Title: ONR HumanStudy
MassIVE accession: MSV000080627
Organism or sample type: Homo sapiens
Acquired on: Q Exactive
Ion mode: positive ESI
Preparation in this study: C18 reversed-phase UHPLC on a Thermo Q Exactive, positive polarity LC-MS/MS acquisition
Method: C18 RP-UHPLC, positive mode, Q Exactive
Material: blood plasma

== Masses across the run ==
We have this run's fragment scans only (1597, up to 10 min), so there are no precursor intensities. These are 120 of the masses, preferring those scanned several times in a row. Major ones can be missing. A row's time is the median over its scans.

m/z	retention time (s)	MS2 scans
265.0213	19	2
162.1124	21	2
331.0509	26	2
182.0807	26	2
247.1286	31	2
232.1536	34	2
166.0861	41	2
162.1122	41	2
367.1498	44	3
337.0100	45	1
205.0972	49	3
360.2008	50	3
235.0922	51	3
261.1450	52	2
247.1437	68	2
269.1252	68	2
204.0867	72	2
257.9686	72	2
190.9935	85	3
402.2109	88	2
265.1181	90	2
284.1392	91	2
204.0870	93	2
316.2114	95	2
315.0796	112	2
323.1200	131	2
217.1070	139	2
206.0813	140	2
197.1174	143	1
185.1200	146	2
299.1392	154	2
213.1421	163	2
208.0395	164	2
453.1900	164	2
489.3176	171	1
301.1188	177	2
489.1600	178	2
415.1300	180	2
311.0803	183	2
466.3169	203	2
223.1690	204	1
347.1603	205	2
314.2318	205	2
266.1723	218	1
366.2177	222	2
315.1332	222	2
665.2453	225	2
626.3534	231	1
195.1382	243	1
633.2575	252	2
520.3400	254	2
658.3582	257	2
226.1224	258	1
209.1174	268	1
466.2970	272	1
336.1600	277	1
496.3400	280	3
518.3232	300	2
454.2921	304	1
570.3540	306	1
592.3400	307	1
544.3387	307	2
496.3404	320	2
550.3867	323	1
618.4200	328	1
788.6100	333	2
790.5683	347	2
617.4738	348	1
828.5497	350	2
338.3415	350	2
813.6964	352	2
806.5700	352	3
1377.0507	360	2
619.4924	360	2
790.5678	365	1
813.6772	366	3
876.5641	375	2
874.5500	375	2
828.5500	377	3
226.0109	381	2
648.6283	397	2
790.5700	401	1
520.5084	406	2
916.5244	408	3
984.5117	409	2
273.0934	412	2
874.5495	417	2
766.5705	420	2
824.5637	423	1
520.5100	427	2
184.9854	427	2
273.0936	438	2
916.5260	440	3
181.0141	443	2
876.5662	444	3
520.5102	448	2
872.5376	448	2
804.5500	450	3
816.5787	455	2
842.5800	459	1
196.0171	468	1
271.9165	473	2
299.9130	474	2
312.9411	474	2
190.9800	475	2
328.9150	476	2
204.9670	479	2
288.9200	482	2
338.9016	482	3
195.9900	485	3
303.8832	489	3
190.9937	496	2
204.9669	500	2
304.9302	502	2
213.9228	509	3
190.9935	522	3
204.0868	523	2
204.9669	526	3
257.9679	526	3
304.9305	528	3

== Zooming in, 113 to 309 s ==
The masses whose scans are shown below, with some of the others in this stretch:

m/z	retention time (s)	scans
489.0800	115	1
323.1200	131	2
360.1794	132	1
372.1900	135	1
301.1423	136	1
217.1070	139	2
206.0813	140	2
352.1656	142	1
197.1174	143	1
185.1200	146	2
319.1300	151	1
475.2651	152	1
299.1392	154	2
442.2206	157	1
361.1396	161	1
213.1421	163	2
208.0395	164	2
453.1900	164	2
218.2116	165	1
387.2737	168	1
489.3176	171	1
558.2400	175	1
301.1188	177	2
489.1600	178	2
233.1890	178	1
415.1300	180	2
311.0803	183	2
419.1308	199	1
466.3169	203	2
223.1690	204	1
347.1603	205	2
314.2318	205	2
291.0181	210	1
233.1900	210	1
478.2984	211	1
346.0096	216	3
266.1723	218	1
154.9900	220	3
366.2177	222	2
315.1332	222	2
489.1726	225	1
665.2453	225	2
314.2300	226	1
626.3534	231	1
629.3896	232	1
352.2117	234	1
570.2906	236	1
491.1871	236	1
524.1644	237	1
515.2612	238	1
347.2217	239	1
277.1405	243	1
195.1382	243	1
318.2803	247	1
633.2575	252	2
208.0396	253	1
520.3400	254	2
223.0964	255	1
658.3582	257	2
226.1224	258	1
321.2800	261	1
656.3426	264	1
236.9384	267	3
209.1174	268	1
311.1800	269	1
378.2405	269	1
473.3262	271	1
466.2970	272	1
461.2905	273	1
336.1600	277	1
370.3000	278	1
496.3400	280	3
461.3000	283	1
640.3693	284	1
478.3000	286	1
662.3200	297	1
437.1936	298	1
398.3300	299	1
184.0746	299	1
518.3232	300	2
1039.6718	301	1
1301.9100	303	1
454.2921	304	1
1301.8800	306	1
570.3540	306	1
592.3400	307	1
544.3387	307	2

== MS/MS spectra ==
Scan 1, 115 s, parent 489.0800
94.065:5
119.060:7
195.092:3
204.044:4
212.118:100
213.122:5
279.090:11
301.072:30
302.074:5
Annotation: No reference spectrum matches. Formula: undetermined. By mass alone: 119.060 C7H7N2+, 94.065 C6H8N+.

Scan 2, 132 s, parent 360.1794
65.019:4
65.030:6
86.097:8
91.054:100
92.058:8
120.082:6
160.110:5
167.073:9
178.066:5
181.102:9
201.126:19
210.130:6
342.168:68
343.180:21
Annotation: Tentative composition C20H26NO5+. Likely class: Benzene and substituted derivatives.
Peak formulas, by exact mass:
86.097 C5H12N+
91.054 C7H7+
178.066 C13H8N+
201.126 C14H17O+
342.168 C20H24NO4+ (H2O lost)
343.180 C20H25NO4+•
Ranked candidates for C20H25NO5 [M+H]+:
2-[(dibenzylamino)methyl]oxane-2,3,4,5-tetrol, OC1COC(O)(CN(Cc2ccccc2)Cc2ccccc2)C(O)C1O (0.41)
1-(dibenzylamino)-3,4,5,6-tetrahydroxyhexan-2-one, O=C(CN(Cc1ccccc1)Cc1ccccc1)C(O)C(O)C(O)CO (0.04)
3-(dibenzylamino)-6-(hydroxymethyl)oxane-2,4,5-triol, OCC1OC(O)C(N(Cc2ccccc2)Cc2ccccc2)C(O)C1O (0.04)
something else (0.51)

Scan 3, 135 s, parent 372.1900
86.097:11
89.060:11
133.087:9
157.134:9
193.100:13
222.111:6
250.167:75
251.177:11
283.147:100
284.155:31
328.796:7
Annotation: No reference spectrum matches. Formula: undetermined. By mass alone: 157.134 C8H17N2O+, 89.060 C4H9O2+, 86.097 C5H12N+.

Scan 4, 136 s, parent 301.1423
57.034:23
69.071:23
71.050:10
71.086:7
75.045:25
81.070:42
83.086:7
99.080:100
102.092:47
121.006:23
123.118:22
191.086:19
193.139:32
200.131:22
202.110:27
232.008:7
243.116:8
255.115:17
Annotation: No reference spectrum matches. Formula: undetermined. By mass alone: 102.092 C5H12NO+, 83.086 C6H11+, 81.070 C6H9+, 75.045 C3H7O2+, 71.086 C5H11+, 71.050 C4H7O+, 69.071 C5H9+, 57.034 C3H5O+.

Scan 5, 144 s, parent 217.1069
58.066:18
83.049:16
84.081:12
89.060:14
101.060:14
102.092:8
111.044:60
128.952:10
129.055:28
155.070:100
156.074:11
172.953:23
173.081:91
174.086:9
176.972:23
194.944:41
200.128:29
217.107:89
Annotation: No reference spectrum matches. Formula: undetermined. By mass alone: 89.060 C4H9O2+, 84.081 C5H10N+, 58.066 C3H8N+.

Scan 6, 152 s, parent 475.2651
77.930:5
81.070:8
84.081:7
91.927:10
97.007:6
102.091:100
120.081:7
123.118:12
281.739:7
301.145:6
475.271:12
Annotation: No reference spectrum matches. Formula: undetermined. By mass alone: 123.118 C9H15+, 120.081 C8H10N+, 84.081 C5H10N+, 81.070 C6H9+.

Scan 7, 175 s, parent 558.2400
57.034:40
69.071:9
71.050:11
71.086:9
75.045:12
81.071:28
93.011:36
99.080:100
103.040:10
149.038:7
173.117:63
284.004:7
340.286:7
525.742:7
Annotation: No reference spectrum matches. Formula: undetermined. By mass alone: 103.040 C4H7O3+, 81.071 C6H9+, 75.045 C3H7O2+, 71.086 C5H11+, 71.050 C4H7O+, 69.071 C5H9+, 57.034 C3H5O+.

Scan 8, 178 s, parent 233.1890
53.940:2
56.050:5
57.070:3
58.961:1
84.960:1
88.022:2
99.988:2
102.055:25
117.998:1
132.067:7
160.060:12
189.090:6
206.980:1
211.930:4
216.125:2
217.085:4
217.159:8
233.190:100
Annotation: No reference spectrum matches. Formula: undetermined. By mass alone: 57.070 C4H9+.

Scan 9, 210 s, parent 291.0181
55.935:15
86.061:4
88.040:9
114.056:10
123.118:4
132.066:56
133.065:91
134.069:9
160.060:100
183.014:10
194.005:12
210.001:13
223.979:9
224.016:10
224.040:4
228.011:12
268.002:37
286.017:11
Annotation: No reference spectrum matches. Formula: undetermined. By mass alone: 88.040 C3H6NO2+.

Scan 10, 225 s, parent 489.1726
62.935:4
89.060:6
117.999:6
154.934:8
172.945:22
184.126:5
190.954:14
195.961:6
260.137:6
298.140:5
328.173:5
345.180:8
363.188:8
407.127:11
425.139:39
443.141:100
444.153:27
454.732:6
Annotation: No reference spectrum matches. Formula: undetermined. Neutral losses: CH3NO to 444.153. By mass alone: 89.060 C4H9O2+.

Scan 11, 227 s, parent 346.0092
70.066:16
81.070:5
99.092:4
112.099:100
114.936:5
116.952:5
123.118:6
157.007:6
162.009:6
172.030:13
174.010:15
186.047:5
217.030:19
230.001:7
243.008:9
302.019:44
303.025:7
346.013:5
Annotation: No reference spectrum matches. Formula: undetermined. Neutral losses: CO2 to 302.019. By mass alone: 70.066 C4H8N+.

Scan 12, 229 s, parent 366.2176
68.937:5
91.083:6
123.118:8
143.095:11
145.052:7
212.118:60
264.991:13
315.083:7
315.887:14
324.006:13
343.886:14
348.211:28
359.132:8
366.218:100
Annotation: Tentative composition C22H28N3O2+. A better scan would help confirm this.

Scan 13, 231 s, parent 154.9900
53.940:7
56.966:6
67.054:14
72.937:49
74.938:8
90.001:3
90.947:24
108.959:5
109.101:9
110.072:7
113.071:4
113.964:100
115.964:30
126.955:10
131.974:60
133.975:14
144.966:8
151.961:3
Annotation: Likely inorganic or metal-containing ion.

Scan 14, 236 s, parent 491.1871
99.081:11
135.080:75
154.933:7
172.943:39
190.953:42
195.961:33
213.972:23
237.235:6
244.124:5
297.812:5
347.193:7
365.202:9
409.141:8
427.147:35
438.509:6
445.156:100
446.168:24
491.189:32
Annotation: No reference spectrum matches. Formula: undetermined. Neutral losses: CH3NO to 446.168. By mass alone: 99.081 C6H11O+.

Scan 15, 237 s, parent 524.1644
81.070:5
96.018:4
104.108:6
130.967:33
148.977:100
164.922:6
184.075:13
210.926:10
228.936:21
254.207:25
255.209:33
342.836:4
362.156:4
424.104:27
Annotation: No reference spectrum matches. Formula: undetermined. By mass alone: 104.108 C5H14NO+, 81.070 C6H9+.

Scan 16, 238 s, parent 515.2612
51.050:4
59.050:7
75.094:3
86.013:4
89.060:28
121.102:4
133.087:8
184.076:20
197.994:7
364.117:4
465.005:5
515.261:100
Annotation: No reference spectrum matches. Formula: undetermined. By mass alone: 121.102 C9H13+, 89.060 C4H9O2+, 59.050 C3H7O+.

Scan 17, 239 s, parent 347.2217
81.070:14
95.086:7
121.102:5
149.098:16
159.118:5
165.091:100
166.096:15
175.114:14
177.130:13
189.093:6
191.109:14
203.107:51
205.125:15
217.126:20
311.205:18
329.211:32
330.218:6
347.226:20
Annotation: Tentative composition C21H31O4+. This ion alone may not settle the call.
Peak formulas, by exact mass:
81.070 C6H9+
95.086 C7H11+
165.091 C10H13O2+
203.107 C13H15O2+
329.211 C21H29O3+ (H2O lost)

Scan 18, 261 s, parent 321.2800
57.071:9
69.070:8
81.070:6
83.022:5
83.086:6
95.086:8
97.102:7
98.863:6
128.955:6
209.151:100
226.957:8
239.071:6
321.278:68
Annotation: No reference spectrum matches. Formula: undetermined. By mass alone: 95.086 C7H11+, 83.086 C6H11+, 81.070 C6H9+, 69.070 C5H9+, 57.071 C4H9+.

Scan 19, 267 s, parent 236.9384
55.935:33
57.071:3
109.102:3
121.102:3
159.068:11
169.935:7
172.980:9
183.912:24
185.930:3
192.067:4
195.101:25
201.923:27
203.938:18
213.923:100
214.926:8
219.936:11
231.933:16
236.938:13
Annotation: Likely inorganic or metal-containing ion.

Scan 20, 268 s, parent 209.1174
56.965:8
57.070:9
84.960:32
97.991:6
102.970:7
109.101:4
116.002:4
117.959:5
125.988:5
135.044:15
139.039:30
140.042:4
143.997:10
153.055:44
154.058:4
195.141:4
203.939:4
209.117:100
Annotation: Tentative composition C12H17O3+. Possibly formed in the source.
Peak formulas, by exact mass:
57.070 C4H9+
109.101 C8H13+
135.044 C8H7O2+ (C4H10O lost)
139.039 C7H7O3+ (C5H10 lost)
153.055 C8H9O3+ (C4H8 lost)
209.117 C12H17O3+ precursor

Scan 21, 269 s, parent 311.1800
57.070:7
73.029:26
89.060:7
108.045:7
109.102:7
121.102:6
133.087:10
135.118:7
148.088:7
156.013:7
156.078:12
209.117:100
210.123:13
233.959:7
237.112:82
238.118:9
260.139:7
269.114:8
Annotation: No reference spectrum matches. Formula: undetermined. By mass alone: 108.045 C6H6NO+, 89.060 C4H9O2+, 73.029 C3H5O2+, 57.070 C4H9+.

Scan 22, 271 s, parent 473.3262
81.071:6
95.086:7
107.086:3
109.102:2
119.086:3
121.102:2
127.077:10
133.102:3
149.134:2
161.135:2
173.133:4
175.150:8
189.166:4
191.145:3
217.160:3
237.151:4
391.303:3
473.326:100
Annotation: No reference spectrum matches. Formula: undetermined. By mass alone: 173.133 C13H17+, 121.102 C9H13+, 119.086 C9H11+, 109.102 C8H13+, 107.086 C8H11+, 95.086 C7H11+, 81.071 C6H9+.

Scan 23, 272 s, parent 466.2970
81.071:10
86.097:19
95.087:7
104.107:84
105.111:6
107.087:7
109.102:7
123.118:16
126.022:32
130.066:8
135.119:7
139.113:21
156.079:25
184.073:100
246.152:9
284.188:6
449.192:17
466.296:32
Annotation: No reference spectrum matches. Formula: undetermined. By mass alone: 130.066 C9H8N+, 123.118 C9H15+, 109.102 C8H13+, 104.107 C5H14NO+, 95.087 C7H11+, 86.097 C5H12N+, 81.071 C6H9+.

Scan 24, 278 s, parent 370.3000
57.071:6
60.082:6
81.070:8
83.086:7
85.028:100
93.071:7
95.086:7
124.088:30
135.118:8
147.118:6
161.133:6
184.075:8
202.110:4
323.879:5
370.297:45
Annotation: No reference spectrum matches. Formula: undetermined. By mass alone: 161.133 C12H17+, 95.086 C7H11+, 93.071 C7H9+, 85.028 C4H5O2+, 83.086 C6H11+, 81.070 C6H9+, 60.082 C3H10N+, 57.071 C4H9+.

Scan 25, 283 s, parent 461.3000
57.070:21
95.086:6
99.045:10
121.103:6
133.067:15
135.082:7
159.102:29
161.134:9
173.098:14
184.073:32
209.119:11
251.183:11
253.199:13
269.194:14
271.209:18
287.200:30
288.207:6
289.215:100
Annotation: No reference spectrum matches. Formula: undetermined. By mass alone: 161.134 C12H17+, 135.082 C9H11O+, 99.045 C5H7O2+, 95.086 C7H11+, 57.070 C4H9+.

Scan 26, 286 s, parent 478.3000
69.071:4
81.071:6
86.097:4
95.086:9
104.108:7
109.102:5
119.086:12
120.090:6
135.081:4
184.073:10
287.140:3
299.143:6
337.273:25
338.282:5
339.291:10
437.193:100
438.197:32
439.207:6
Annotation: Ion formula C23H44NO9+; adduct and structure open. A better scan would help confirm this. Some main peaks are unassigned, so the spectrum may be mixed.

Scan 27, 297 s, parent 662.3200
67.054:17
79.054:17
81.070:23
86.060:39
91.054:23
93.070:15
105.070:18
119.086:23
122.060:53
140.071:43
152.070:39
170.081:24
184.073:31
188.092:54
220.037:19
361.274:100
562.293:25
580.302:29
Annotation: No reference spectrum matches. Formula: undetermined. By mass alone: 119.086 C9H11+, 105.070 C8H9+, 93.070 C7H9+, 91.054 C7H7+, 86.060 C4H8NO+, 81.070 C6H9+, 79.054 C6H7+, 67.054 C5H7+.

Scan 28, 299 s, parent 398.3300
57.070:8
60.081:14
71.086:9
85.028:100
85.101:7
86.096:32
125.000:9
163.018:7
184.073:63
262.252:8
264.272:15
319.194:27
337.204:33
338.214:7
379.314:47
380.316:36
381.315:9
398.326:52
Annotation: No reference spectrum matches. Formula: undetermined. By mass alone: 86.096 C5H12N+, 85.101 C6H13+, 85.028 C4H5O2+, 71.086 C5H11+, 60.081 C3H10N+, 57.070 C4H9+.

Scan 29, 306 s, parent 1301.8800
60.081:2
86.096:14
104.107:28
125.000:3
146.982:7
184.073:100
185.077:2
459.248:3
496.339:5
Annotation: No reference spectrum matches. Formula: undetermined. By mass alone: 104.107 C5H14NO+, 86.096 C5H12N+.

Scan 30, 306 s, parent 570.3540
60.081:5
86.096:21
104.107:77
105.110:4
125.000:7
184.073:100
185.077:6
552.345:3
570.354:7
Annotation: Level 3: LPC 22:5 | C30H52NO7P | [M+H]+. Double-bond position and branching are not determined.
Peak formulas, by exact mass:
60.081 C3H10N+
86.096 C5H12N+
104.107 C5H14NO+
125.000 C2H6O4P+
184.073 C5H15NO4P+
570.354 C30H53NO7P+ precursor

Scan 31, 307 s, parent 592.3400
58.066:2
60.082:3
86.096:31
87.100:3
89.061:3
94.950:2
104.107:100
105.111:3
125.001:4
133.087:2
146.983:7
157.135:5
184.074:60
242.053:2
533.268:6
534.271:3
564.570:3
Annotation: Elutes with scan 30, and together they fit one molecule, C30H52NO7P, as [M+H]+ there and [M+Na]+ here. Probably LPC 22:5, C30H52NO7P, as [M+Na]+. This ion alone may not settle the call.
Peak formulas, by exact mass:
86.096 C5H12N+
104.107 C5H14NO+
146.983 C4H4O4P+

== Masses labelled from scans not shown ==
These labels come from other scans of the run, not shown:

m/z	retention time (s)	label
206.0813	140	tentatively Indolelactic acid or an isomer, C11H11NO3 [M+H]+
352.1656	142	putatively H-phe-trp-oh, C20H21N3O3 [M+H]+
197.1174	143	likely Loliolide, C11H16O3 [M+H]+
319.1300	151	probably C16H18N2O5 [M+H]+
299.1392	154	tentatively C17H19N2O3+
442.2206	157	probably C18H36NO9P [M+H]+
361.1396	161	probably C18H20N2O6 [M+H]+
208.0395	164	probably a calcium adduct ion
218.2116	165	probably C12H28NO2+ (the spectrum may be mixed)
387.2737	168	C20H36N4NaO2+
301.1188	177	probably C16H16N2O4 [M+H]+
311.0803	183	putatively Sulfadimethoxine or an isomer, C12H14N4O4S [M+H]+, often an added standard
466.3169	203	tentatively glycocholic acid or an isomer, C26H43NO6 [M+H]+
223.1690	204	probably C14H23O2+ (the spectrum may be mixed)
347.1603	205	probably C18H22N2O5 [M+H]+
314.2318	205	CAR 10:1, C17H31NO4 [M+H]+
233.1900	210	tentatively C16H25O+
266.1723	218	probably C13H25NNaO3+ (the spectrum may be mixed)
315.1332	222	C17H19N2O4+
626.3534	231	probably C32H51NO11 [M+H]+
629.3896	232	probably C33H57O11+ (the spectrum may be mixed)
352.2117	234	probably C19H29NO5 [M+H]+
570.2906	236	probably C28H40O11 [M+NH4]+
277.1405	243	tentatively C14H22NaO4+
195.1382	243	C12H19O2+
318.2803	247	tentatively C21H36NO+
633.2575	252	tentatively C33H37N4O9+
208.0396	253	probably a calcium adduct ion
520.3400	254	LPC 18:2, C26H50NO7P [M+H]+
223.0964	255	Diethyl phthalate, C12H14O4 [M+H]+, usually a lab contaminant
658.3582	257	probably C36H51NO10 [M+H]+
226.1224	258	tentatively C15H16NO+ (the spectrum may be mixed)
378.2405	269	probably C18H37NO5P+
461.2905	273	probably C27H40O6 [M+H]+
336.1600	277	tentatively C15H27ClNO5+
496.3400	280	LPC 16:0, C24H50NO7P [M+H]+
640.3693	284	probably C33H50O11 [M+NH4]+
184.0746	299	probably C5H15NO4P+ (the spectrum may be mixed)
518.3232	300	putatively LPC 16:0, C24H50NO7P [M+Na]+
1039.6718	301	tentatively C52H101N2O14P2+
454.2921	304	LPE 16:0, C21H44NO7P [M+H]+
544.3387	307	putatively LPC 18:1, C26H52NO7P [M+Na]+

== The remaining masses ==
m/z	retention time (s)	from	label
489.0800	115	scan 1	no label
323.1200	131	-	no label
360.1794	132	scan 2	tentatively C20H26NO5+
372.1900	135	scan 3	no label
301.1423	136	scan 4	no label
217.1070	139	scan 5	no label
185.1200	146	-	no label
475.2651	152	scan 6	no label
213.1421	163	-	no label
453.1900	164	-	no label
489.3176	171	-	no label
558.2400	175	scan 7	no label
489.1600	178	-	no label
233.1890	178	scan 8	no label
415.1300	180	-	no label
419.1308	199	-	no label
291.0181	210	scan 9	no label
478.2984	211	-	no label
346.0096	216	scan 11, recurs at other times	no label (perhaps background, or a peak's tail)
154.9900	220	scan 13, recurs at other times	probably an inorganic or metal-containing ion (perhaps background, or a peak's tail)
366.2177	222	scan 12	tentatively C22H28N3O2+
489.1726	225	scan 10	no label
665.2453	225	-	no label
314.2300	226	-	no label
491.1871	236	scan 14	no label
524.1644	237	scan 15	no label
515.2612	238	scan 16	no label
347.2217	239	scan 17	tentatively C21H31O4+
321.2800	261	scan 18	no label
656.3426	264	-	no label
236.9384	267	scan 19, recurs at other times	probably an inorganic or metal-containing ion (perhaps background, or a peak's tail)
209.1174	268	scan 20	tentatively C12H17O3+
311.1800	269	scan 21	no label
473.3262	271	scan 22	no label
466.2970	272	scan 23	no label
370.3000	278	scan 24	no label
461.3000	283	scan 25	no label
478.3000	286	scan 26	probably C23H44NO9+ (the spectrum may be mixed)
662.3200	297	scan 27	no label
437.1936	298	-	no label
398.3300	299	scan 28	no label
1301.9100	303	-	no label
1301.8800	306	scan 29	no label
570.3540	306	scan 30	LPC 22:5, C30H52NO7P [M+H]+
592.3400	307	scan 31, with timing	probably [M+Na]+ of the molecule that gives 570.3540 (LPC 22:5)

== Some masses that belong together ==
- At 306 s, 2 masses probably come from one molecule, LPC 22:5 (C30H52NO7P): 570.3540 [M+H]+ and 592.3400 [M+Na]+.